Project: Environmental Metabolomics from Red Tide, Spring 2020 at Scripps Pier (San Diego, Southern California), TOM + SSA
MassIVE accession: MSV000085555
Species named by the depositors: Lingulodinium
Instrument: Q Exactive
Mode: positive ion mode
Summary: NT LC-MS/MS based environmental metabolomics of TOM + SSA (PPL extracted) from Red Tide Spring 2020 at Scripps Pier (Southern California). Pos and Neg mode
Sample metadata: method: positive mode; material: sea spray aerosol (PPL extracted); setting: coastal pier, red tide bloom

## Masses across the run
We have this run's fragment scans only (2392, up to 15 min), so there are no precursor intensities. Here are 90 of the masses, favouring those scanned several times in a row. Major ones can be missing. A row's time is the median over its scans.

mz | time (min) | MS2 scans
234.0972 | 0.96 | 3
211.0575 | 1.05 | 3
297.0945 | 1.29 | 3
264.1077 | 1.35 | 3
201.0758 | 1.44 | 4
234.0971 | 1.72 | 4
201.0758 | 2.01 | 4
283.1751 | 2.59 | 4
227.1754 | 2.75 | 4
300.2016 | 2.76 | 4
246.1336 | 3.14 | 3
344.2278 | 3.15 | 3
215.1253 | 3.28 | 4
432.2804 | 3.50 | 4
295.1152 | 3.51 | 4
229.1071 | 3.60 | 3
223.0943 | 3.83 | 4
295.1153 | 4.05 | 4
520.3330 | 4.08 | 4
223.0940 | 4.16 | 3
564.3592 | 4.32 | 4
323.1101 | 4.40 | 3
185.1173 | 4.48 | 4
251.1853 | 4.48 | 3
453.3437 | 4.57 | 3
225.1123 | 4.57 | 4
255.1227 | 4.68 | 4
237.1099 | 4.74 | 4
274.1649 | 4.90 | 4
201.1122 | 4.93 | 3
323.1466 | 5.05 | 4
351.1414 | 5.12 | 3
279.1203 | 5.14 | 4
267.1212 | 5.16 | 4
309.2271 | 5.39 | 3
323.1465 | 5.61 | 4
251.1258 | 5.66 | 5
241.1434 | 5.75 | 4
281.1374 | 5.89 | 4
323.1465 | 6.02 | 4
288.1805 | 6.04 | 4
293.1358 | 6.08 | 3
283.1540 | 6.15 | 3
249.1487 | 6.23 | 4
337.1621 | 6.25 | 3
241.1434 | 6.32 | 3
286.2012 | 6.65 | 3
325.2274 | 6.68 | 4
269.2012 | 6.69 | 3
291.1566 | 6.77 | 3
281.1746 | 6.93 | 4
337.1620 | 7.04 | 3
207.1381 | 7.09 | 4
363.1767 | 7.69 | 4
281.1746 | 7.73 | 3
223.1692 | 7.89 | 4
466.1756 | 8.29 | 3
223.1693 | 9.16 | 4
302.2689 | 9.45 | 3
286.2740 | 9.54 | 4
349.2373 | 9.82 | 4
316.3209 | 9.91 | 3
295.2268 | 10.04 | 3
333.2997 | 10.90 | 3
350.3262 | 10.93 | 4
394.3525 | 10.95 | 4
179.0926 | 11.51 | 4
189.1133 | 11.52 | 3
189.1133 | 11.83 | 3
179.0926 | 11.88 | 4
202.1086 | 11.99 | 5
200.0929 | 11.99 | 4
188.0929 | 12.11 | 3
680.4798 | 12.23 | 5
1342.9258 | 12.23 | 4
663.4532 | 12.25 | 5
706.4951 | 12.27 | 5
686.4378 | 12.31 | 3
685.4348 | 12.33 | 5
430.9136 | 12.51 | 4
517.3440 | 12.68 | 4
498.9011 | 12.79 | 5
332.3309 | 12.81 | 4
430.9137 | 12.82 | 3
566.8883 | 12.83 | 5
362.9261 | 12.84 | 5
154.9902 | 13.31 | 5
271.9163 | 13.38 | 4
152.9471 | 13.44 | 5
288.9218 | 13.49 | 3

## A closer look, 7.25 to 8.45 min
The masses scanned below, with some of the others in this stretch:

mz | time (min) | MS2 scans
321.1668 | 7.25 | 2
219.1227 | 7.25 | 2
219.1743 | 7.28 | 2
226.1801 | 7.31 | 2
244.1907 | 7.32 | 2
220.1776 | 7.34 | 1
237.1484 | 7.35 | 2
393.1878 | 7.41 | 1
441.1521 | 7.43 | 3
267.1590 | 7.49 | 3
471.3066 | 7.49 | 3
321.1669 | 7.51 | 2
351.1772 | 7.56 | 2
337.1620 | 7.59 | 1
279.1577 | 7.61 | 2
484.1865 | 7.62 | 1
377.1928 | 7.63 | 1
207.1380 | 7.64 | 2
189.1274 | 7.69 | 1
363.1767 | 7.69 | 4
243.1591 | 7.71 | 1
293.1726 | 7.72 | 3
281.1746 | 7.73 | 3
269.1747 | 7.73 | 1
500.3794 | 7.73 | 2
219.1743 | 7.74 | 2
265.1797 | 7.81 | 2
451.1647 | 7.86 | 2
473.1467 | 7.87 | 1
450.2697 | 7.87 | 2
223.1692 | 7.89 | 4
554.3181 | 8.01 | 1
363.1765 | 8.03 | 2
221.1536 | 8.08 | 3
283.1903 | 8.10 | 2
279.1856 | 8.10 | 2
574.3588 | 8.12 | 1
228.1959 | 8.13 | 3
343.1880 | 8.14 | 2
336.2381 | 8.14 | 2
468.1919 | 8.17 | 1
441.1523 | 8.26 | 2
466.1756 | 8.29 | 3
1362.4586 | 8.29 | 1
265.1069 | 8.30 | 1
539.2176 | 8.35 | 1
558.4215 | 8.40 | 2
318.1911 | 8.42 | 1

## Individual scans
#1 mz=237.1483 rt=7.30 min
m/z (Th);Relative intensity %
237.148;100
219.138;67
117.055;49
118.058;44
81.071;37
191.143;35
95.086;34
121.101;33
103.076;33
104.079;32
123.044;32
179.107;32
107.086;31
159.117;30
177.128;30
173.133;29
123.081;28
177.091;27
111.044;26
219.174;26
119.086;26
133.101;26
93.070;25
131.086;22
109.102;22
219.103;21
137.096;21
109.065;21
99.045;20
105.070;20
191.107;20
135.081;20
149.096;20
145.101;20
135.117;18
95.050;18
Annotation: Ion C14H21O3+, likely [M+H]+ of C14H20O3; structure open.
Assigned peaks:
237.148 precursor
219.138 C14H19O2+ (H2O lost)
191.143 C13H19O+ (CH2O2 lost)
191.107 C12H15O2+ (C2H6O lost)
179.107 C11H15O2+ (C3H6O lost)
177.128 C12H17O+ (C2H4O2 lost)
177.091 C11H13O2+ (C3H8O lost)
173.133 C13H17+ (CH2O2 + H2O lost)
159.117 C12H15+ (C2H6O3 lost)
149.096 C10H13O+ (C4H8O2 lost)
145.101 C11H13+ (C3H8O3 lost)
137.096 C9H13O+
135.117 C10H15+
133.101 C10H13+
131.086 C10H11+
123.044 C7H7O2+
119.086 C9H11+
117.055 C5H9O3+
111.044 C6H7O2+
109.102 C8H13+
109.065 C7H9O+
107.086 C8H11+
105.070 C8H9+
103.076 C5H11O2+
99.045 C5H7O2+
95.086 C7H11+
95.050 C6H7O+
93.070 C7H9+
81.071 C6H9+

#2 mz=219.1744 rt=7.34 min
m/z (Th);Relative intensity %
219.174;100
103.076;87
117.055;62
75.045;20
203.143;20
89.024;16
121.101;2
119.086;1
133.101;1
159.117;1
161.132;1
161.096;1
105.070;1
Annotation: Ion formula C15H23O+; adduct and structure open. This scan alone may not settle the call. Some main peaks are unassigned, so the spectrum may be mixed.

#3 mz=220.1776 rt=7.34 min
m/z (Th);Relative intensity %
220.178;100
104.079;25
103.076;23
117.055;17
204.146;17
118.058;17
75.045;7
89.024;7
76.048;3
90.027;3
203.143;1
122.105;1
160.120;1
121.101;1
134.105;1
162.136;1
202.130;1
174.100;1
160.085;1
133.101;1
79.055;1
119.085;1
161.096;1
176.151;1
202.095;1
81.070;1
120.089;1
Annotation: Ion formula C15H23O+; adduct and structure open. The selected precursor is its M+1 isotope peak.

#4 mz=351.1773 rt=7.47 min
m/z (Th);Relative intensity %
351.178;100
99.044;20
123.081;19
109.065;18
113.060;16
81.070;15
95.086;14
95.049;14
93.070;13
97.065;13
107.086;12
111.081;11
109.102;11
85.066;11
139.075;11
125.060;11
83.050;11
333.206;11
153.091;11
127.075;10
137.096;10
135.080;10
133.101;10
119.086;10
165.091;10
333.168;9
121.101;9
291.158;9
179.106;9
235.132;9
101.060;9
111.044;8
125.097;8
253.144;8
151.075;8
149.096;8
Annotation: Best ion formula, uncertain: C17H28NaO6+. Another ion of the same compound would help confirm this.
Assigned peaks:
351.178 precursor
333.168 C17H26NaO5+ (H2O lost)
291.158 C15H24NaO4+ (C2H4O2 lost)
253.144 C14H21O4+ (C3H7NaO2 lost)
235.132 C12H20NaO3+
179.106 C11H15O2+
165.091 C10H13O2+
153.091 C9H13O2+
151.075 C9H11O2+
149.096 C10H13O+
139.075 C8H11O2+
137.096 C9H13O+
133.101 C10H13+
127.075 C7H11O2+
125.097 C8H13O+
125.060 C7H9O2+
119.086 C9H11+
113.060 C6H9O2+
111.081 C7H11O+
111.044 C6H7O2+
109.102 C8H13+
109.065 C7H9O+
107.086 C8H11+
101.060 C5H9O2+
99.044 C5H7O2+
97.065 C6H9O+
95.086 C7H11+
95.049 C6H7O+
93.070 C7H9+
85.066 C5H9O+
83.050 C5H7O+
81.070 C6H9+

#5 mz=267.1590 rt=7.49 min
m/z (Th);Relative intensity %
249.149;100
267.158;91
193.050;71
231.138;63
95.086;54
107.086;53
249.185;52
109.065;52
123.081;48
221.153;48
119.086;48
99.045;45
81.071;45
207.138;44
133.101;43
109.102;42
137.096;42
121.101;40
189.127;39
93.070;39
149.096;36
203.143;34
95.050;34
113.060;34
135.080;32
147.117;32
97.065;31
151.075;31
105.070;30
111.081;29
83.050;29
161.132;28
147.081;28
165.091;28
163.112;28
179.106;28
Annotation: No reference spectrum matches. Formula: undetermined. Mass differences fit H2O to 249.149, 2 H2O to 231.138, CH2O2 to 221.153, C2H4O2 to 207.138. By mass alone: 147.117 C11H15+, 137.096 C9H13O+, 133.101 C10H13+, 119.086 C9H11+, 113.060 C6H9O2+, 111.081 C7H11O+, 109.102 C8H13+, 109.065 C7H9O+, 107.086 C8H11+, 105.070 C8H9+, 99.045 C5H7O2+, 97.065 C6H9O+, 95.086 C7H11+, 95.050 C6H7O+, 93.070 C7H9+, 83.050 C5H7O+, 81.071 C6H9+.

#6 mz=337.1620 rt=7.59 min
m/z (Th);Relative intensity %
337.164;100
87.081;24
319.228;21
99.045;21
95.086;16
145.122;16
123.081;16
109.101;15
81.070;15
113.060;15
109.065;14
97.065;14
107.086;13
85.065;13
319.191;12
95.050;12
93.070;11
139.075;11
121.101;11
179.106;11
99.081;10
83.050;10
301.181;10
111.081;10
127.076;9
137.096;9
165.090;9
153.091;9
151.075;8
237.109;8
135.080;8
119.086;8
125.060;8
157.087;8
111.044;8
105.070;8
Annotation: Best ion formula, uncertain: C16H26NaO6+. Another ion of the same compound would help confirm this.
Assigned peaks:
337.164 precursor
157.087 C8H13O3+
153.091 C9H13O2+
151.075 C9H11O2+
145.122 C8H17O2+
139.075 C8H11O2+
137.096 C9H13O+
127.076 C7H11O2+
125.060 C7H9O2+
119.086 C9H11+
113.060 C6H9O2+
111.081 C7H11O+
111.044 C6H7O2+
109.101 C8H13+
109.065 C7H9O+
107.086 C8H11+
105.070 C8H9+
99.081 C6H11O+
99.045 C5H7O2+
97.065 C6H9O+
95.086 C7H11+
95.050 C6H7O+
93.070 C7H9+
87.081 C5H11O+
85.065 C5H9O+
83.050 C5H7O+
81.070 C6H9+

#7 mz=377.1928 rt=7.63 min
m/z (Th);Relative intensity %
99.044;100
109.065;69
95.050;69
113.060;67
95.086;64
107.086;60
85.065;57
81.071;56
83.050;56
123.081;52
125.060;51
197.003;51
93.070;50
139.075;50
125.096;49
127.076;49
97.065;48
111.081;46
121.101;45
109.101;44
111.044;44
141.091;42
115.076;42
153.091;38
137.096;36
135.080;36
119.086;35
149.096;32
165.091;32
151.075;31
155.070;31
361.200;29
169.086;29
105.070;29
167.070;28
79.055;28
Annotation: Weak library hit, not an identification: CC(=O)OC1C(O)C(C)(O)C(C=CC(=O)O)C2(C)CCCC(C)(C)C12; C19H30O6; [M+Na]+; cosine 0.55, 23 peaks. Candidate ion formulas, none certain: C17H33N2O3S2+, score 0.28; C16H29N2O8+, score 0.10. By mass alone: 149.096 C10H13O+, 127.076 C7H11O2+, 125.060 C7H9O2+, 119.086 C9H11+, 115.076 C6H11O2+, 113.060 C6H9O2+, 111.081 C7H11O+, 111.044 C6H7O2+, 109.101 C8H13+, 109.065 C7H9O+, 107.086 C8H11+, 105.070 C8H9+, 99.044 C5H7O2+, 97.065 C6H9O+, 95.086 C7H11+, 95.050 C6H7O+, 93.070 C7H9+, 85.065 C5H9O+, 83.050 C5H7O+, 81.071 C6H9+, 79.055 C6H7+.

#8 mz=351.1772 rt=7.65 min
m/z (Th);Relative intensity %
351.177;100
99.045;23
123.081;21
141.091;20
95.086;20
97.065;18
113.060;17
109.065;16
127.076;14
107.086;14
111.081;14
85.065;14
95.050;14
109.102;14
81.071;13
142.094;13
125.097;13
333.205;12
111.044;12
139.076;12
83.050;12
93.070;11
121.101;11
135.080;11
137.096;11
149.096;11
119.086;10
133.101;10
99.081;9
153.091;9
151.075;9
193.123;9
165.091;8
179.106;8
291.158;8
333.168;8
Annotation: Best ion formula, uncertain: C17H28NaO6+. Another ion of the same compound would help confirm this.
Assigned peaks:
351.177 precursor
333.168 C17H26NaO5+ (H2O lost)
291.158 C15H24NaO4+ (C2H4O2 lost)
193.123 C12H17O2+
179.106 C11H15O2+
165.091 C10H13O2+
153.091 C9H13O2+
151.075 C9H11O2+
149.096 C10H13O+
141.091 C8H13O2+
139.076 C8H11O2+
137.096 C9H13O+
133.101 C10H13+
127.076 C7H11O2+
125.097 C8H13O+
119.086 C9H11+
113.060 C6H9O2+
111.081 C7H11O+
111.044 C6H7O2+
109.102 C8H13+
109.065 C7H9O+
107.086 C8H11+
99.081 C6H11O+
99.045 C5H7O2+
97.065 C6H9O+
95.086 C7H11+
95.050 C6H7O+
93.070 C7H9+
85.065 C5H9O+
83.050 C5H7O+
81.071 C6H9+

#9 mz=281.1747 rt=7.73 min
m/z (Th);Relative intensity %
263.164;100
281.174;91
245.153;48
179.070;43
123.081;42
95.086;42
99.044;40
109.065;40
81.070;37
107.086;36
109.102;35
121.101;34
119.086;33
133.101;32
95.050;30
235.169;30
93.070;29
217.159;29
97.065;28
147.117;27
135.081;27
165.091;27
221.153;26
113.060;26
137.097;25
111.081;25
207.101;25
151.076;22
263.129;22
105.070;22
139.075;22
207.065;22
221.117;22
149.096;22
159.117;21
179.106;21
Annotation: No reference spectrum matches. Formula: undetermined. Mass differences fit H2O to 263.164, CH2O2 to 235.169, C2H4O2 to 221.153, CH2O2 + H2O to 217.159. By mass alone: 159.117 C12H15+, 149.096 C10H13O+, 147.117 C11H15+, 137.097 C9H13O+, 133.101 C10H13+, 119.086 C9H11+, 113.060 C6H9O2+, 111.081 C7H11O+, 109.102 C8H13+, 109.065 C7H9O+, 107.086 C8H11+, 105.070 C8H9+, 99.044 C5H7O2+, 97.065 C6H9O+, 95.086 C7H11+, 95.050 C6H7O+, 93.070 C7H9+, 81.070 C6H9+.

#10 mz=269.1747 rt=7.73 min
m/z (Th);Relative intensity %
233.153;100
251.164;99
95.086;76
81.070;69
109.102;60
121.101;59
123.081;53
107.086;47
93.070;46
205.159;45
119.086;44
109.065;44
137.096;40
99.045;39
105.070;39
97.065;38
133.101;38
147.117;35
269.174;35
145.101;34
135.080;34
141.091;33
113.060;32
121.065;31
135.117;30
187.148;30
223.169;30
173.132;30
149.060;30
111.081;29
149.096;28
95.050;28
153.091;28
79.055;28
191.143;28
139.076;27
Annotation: Ion formula C15H25O4+; adduct and structure open.
Assigned peaks:
269.174 precursor
251.164 C15H23O3+ (H2O lost)
205.159 C14H21O+ (CH2O2 + H2O lost)
191.143 C13H19O+ (C2H6O3 lost)
187.148 C14H19+
173.132 C13H17+
153.091 C9H13O2+
149.096 C10H13O+
147.117 C11H15+
145.101 C11H13+
141.091 C8H13O2+
139.076 C8H11O2+
137.096 C9H13O+
135.117 C10H15+
133.101 C10H13+
121.065 C8H9O+
119.086 C9H11+
113.060 C6H9O2+
111.081 C7H11O+
109.102 C8H13+
109.065 C7H9O+
107.086 C8H11+
105.070 C8H9+
99.045 C5H7O2+
97.065 C6H9O+
95.086 C7H11+
95.050 C6H7O+
93.070 C7H9+
81.070 C6H9+
79.055 C6H7+

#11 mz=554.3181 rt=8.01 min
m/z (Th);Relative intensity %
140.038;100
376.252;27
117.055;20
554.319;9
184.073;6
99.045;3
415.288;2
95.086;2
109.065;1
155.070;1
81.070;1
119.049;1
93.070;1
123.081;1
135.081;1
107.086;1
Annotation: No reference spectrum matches. Formula: undetermined. By mass alone: 117.055 C5H9O3+.

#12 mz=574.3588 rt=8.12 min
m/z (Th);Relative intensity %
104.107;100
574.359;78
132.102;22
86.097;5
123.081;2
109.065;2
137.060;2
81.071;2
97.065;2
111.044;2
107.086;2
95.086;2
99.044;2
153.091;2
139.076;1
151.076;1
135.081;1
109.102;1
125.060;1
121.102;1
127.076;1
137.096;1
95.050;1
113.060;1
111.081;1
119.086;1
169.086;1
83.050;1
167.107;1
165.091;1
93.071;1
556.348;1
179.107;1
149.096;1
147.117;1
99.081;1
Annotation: Best formula C29H51NO10 as [M+H]+; not identified further.
Assigned peaks:
574.359 precursor
132.102 C6H14NO2+
104.107 C5H14NO+
86.097 C5H12N+

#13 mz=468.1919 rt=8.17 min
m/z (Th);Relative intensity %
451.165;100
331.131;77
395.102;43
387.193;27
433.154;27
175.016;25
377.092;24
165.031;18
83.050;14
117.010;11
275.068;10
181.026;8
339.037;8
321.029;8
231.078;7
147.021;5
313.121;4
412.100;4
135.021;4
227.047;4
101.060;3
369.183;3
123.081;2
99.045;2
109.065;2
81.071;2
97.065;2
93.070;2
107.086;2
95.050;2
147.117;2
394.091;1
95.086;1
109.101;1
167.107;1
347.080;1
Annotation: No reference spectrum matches. Formula: undetermined. By mass alone: 83.050 C5H7O+.

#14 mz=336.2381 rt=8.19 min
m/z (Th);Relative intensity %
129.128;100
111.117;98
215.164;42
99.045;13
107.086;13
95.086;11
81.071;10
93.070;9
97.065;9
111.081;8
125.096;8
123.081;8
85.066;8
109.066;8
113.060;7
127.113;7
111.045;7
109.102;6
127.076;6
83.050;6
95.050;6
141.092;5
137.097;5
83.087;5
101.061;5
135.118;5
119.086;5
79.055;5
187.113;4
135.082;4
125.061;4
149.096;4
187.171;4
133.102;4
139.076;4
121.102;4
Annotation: Ion C16H34NO6+, likely [M+NH4]+ of C16H30O6; structure open.
Assigned peaks:
215.164 C12H23O3+
187.171 C11H23O2+
149.096 C10H13O+
141.092 C8H13O2+
139.076 C8H11O2+
137.097 C9H13O+
135.118 C10H15+
133.102 C10H13+
129.128 C8H17O+
127.113 C8H15O+
127.076 C7H11O2+
125.096 C8H13O+
125.061 C7H9O2+
119.086 C9H11+
113.060 C6H9O2+
111.117 C8H15+
111.081 C7H11O+
111.045 C6H7O2+
109.102 C8H13+
109.066 C7H9O+
107.086 C8H11+
101.061 C5H9O2+
99.045 C5H7O2+
97.065 C6H9O+
95.086 C7H11+
95.050 C6H7O+
93.070 C7H9+
85.066 C5H9O+
83.087 C6H11+
83.050 C5H7O+
81.071 C6H9+
79.055 C6H7+

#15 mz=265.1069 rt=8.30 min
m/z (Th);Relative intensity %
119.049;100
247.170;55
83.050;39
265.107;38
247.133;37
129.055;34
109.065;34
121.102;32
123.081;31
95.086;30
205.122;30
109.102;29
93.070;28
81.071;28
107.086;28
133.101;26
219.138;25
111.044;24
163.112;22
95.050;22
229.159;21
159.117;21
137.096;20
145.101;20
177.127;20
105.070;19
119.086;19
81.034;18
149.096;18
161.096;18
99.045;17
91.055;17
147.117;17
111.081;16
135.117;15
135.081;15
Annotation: Ion formula C14H17O5+; adduct and structure open.
Assigned peaks:
265.107 precursor
177.127 C12H17O+ (C2O4 lost)
163.112 C11H15O+
161.096 C11H13O+
159.117 C12H15+
149.096 C10H13O+
147.117 C11H15+
145.101 C11H13+
137.096 C9H13O+
135.117 C10H15+
133.101 C10H13+
129.055 C6H9O3+
119.086 C9H11+
119.049 C8H7O+
111.081 C7H11O+
111.044 C6H7O2+
109.102 C8H13+
109.065 C7H9O+
107.086 C8H11+
105.070 C8H9+
99.045 C5H7O2+
95.086 C7H11+
95.050 C6H7O+
93.070 C7H9+
91.055 C7H7+
83.050 C5H7O+
81.071 C6H9+
81.034 C5H5O+

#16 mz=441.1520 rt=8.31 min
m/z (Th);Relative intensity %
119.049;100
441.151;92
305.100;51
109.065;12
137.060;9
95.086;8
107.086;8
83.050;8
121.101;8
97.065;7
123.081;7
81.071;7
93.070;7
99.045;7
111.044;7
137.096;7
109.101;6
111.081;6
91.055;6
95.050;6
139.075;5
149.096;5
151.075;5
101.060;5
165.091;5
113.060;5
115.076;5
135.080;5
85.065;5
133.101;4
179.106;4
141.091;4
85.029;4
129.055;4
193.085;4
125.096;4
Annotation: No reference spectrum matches. Candidate ion formulas, none certain: C22H26NaO8+, score 0.30. By mass alone: 111.081 C7H11O+, 109.101 C8H13+, 109.065 C7H9O+, 107.086 C8H11+, 101.060 C5H9O2+, 99.045 C5H7O2+, 97.065 C6H9O+, 95.086 C7H11+, 95.050 C6H7O+, 93.070 C7H9+, 91.055 C7H7+, 83.050 C5H7O+, 81.071 C6H9+.

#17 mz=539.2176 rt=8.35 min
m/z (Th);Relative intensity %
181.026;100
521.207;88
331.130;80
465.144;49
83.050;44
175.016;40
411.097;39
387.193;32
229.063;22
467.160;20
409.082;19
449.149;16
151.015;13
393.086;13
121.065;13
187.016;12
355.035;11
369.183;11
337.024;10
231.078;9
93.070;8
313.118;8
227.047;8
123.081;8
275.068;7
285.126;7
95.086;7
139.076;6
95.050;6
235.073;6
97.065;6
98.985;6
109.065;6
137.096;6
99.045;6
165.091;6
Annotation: Level 4: C25H27FN8O5 | [M+H]+.
Assigned peaks:
521.207 C25H26FN8O4+ (H2O lost)
467.160 C21H20FN8O4+ (C4H8O lost)
465.144 C21H18FN8O4+ (C4H10O lost)
449.149 C21H18FN8O3+ (C4H10O2 lost)
411.097 C17H12FN8O4+
409.082 C17H10FN8O4+
393.086 C17H10FN8O3+
229.063 C9H10FN2O4+
187.016 C6H4FN2O4+
181.026 C4H6FN2O5+
175.016 C5H4FN2O4+
165.091 C10H13O2+
151.015 C3H4FN2O4+
139.076 C8H11O2+
137.096 C9H13O+
121.065 C8H9O+
109.065 C7H9O+
99.045 C5H7O2+
97.065 C6H9O+
95.086 C7H11+
83.050 C5H7O+

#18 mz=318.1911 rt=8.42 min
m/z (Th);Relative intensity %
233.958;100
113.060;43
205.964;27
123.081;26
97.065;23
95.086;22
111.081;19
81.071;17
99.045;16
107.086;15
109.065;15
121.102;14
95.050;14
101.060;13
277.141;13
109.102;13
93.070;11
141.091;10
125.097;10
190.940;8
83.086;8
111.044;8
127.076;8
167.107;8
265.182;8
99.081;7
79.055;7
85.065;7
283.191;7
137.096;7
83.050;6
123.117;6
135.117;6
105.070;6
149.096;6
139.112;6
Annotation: Best ion formula, uncertain: C15H28NO6+. This spectrum alone may not be enough to confirm it.
Assigned peaks:
167.107 C10H15O2+
149.096 C10H13O+
141.091 C8H13O2+
139.112 C9H15O+
137.096 C9H13O+
135.117 C10H15+
127.076 C7H11O2+
125.097 C8H13O+
123.117 C9H15+
113.060 C6H9O2+
111.081 C7H11O+
111.044 C6H7O2+
109.102 C8H13+
109.065 C7H9O+
107.086 C8H11+
105.070 C8H9+
101.060 C5H9O2+
99.081 C6H11O+
99.045 C5H7O2+
97.065 C6H9O+
95.086 C7H11+
95.050 C6H7O+
93.070 C7H9+
85.065 C5H9O+
83.086 C6H11+
83.050 C5H7O+
81.071 C6H9+
79.055 C6H7+

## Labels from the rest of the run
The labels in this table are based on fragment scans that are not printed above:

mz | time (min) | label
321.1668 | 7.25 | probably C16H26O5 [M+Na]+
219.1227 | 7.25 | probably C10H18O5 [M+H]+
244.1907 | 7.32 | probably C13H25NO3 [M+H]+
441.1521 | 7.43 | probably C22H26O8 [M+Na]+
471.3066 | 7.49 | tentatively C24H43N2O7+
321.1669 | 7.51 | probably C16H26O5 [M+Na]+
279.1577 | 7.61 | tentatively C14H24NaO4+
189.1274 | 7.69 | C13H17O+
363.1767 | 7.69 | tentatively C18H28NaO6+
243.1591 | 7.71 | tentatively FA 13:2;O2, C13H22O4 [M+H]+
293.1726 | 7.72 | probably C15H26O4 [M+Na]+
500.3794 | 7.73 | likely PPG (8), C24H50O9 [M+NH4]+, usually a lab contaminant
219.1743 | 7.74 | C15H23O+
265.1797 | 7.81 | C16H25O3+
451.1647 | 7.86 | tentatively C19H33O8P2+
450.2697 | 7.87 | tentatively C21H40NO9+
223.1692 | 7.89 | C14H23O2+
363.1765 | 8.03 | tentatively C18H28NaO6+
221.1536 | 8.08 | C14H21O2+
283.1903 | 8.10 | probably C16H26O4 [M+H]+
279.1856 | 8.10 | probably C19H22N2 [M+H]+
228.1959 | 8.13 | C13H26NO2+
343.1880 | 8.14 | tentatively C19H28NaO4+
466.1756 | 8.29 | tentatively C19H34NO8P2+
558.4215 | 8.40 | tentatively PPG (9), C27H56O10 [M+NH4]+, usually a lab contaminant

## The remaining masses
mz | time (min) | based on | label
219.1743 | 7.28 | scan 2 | probably C15H23O+ (the spectrum may be mixed)
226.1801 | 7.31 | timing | probably [M+H-H2O]+ of the molecule that gives 244.1907 (C13H25NO3)
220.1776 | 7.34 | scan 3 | perhaps an isotope peak of C15H23O+
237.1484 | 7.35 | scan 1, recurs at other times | probably C14H20O3 [M+H]+ (perhaps background, or a peak's tail)
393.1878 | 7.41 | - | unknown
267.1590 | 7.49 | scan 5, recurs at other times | unknown (perhaps background, or a peak's tail)
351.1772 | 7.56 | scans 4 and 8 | tentatively C17H28NaO6+
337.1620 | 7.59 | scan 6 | tentatively C16H26NaO6+
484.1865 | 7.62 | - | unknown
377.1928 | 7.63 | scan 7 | unknown
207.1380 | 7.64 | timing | probably [M+H-2H2O]+ of the molecule that gives 243.1591 (tentatively FA 13:2;O2)
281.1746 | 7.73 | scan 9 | unknown
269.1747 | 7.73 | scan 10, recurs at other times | C15H25O4+ (perhaps background, or a peak's tail)
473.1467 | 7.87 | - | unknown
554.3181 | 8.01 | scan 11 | unknown
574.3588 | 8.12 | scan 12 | probably C29H51NO10 [M+H]+
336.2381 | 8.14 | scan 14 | probably C16H30O6 [M+NH4]+
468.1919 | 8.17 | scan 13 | unknown
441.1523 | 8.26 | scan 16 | unknown
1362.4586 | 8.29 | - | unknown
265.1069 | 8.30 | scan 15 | C14H17O5+
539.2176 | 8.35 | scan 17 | probably C25H27FN8O5 [M+H]+
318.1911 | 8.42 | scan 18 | tentatively C15H28NO6+

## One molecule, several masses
- At 7.32 min, 2 masses probably come from one molecule, C13H25NO3: 244.1907 [M+H]+ and 226.1801 [M+H-H2O]+.
- At 7.71 min, 2 masses probably come from one molecule, tentatively FA 13:2;O2 (C13H22O4): 243.1591 [M+H]+ and 207.1380 [M+H-2H2O]+.